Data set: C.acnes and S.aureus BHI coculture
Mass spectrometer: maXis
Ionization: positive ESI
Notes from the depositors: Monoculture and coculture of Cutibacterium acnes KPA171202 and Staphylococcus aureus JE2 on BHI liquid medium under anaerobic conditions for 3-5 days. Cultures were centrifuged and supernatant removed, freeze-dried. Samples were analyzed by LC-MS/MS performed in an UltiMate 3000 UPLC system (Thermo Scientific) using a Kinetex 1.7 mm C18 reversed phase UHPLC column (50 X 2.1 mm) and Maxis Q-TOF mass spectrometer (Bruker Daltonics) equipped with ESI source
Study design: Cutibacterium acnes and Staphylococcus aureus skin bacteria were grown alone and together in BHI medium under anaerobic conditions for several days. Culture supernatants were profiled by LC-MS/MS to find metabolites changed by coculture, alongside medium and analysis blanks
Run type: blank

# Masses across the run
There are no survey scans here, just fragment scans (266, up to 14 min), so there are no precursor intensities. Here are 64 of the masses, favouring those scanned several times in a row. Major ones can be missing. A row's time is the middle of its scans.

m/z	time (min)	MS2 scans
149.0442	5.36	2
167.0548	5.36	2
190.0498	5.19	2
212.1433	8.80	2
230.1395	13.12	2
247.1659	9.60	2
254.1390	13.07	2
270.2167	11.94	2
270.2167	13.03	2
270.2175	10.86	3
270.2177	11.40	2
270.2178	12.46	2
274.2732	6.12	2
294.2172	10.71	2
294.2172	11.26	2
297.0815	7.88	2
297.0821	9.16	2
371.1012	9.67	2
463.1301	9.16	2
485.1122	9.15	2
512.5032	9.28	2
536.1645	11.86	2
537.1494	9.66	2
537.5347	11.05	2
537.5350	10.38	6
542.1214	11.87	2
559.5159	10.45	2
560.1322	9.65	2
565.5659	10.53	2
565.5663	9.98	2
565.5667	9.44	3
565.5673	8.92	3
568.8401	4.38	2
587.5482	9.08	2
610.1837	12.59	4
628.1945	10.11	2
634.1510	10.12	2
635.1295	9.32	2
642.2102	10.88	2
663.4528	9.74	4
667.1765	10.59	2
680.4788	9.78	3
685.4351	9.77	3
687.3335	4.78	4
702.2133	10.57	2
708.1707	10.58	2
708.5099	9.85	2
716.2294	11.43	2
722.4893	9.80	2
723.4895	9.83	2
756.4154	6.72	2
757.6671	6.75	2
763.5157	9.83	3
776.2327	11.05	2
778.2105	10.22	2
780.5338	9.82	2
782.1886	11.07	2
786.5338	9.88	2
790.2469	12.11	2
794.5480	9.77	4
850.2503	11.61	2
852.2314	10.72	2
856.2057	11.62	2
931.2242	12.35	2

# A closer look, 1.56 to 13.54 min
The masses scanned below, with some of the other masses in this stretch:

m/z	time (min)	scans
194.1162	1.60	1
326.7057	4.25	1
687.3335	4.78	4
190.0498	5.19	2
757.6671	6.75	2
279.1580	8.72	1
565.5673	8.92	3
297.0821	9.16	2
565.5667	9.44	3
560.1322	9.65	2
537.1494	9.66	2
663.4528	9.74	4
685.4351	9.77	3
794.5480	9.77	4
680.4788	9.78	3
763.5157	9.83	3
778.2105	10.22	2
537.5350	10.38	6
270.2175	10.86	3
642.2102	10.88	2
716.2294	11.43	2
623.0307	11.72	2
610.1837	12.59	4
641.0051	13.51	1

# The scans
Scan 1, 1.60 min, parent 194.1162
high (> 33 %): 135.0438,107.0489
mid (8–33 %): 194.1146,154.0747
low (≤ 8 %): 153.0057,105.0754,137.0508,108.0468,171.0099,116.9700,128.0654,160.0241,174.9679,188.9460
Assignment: Ion formula C11H16NO2+; adduct and structure open. This scan alone may not settle the call.
Annotated peaks: 107.0489: C7H7O+; 135.0438: C8H7O2+; 194.1146: precursor

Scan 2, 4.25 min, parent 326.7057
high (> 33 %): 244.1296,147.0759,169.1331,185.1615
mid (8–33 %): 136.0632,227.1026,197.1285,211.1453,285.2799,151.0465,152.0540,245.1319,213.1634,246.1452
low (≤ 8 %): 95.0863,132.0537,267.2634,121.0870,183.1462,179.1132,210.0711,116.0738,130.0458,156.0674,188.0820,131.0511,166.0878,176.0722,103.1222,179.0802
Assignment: Fragments with one fitting formula: 103.1222 C5H15N2+.

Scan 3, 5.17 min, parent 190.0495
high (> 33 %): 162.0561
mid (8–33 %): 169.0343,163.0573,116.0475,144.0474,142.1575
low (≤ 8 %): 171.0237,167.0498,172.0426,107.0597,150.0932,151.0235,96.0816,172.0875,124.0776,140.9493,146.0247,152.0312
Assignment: Best ion formula, uncertain: C10H8NO3+. This spectrum alone may not be enough to confirm it.

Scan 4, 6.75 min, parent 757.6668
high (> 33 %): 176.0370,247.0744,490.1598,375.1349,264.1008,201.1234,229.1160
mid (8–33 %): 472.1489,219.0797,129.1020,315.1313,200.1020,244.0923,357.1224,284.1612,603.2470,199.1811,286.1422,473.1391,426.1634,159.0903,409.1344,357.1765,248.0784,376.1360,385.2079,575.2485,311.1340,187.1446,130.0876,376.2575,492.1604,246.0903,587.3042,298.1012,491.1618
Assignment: Fragments with one fitting formula: 159.0903 C10H11N2+, 129.1020 C6H13N2O+.

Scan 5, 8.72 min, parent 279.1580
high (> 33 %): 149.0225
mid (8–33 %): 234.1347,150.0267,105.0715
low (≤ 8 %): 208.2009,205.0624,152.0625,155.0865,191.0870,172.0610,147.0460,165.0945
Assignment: Likely formula C16H22O4 ([M+H]+, ion C16H23O4+). Likely class: Benzene and substituted derivatives.
Annotated peaks: 149.0225: C8H5O3+
Structure candidates for C16H22O4 [M+H]+, most likely first: Dibutyl phthalate, CCCCOC(=O)c1ccccc1C(=O)OCCCC: 0.21; Diisobutyl phthalate, CC(C)COC(=O)c1ccccc1C(=O)OCC(C)C: 0.05; something else: 0.74

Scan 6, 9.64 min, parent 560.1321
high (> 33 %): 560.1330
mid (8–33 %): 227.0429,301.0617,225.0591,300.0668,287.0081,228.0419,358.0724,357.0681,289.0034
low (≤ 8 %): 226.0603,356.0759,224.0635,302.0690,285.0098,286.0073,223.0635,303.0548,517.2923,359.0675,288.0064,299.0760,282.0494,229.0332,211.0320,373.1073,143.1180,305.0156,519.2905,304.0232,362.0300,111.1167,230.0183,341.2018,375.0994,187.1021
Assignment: Fragments with one fitting formula: 143.1180 C7H15N2O+, 111.1167 C8H15+.

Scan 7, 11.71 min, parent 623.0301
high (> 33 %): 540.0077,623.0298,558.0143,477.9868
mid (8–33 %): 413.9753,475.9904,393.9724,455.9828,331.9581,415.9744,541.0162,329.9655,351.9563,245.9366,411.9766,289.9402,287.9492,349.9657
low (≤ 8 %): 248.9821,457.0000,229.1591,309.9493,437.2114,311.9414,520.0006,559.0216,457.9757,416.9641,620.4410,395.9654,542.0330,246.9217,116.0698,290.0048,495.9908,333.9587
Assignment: Fragments with one fitting formula: 116.0698 C5H10NO2+.

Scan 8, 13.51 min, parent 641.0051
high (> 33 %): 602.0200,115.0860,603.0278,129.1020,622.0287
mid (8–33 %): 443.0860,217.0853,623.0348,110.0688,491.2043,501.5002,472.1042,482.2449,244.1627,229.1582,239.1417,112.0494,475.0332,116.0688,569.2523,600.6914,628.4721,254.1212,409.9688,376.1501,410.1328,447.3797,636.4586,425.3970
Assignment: Fragments with one fitting formula: 129.1020 C6H13N2O+, 115.0860 C5H11N2O+, 112.0494 C4H6N3O+.

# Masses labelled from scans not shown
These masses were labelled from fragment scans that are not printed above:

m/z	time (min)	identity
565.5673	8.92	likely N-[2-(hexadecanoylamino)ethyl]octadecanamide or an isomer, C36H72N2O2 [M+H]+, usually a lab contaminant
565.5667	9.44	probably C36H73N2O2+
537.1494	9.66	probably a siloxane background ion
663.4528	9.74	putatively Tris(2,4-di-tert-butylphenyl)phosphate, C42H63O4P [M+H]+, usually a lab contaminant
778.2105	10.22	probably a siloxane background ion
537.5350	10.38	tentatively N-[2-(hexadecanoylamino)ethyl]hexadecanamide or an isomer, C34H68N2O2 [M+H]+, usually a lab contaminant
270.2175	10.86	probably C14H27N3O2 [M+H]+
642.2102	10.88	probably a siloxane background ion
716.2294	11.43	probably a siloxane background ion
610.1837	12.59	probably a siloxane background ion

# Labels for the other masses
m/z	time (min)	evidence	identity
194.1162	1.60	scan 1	probably C11H16NO2+
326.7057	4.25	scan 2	unknown
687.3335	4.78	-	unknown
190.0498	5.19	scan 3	tentatively C10H8NO3+
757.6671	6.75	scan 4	unknown
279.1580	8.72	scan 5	probably C16H22O4 [M+H]+
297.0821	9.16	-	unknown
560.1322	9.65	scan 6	unknown
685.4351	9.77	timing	probably [M+Na]+ of the molecule that gives 663.4528 (putatively Tris(2,4-di-tert-butylphenyl)phosphate), usually a lab contaminant
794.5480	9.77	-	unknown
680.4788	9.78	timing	probably [M+NH4]+ of the molecule that gives 663.4528 (putatively Tris(2,4-di-tert-butylphenyl)phosphate), usually a lab contaminant
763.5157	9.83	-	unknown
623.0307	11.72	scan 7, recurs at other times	unknown (perhaps background, or a peak's tail)
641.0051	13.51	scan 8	unknown

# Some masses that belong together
- At 9.74 min, 3 masses probably come from one molecule, putatively Tris(2,4-di-tert-butylphenyl)phosphate (C42H63O4P), usually a lab contaminant: 663.4528 [M+H]+, 685.4351 [M+Na]+ and 680.4788 [M+NH4]+.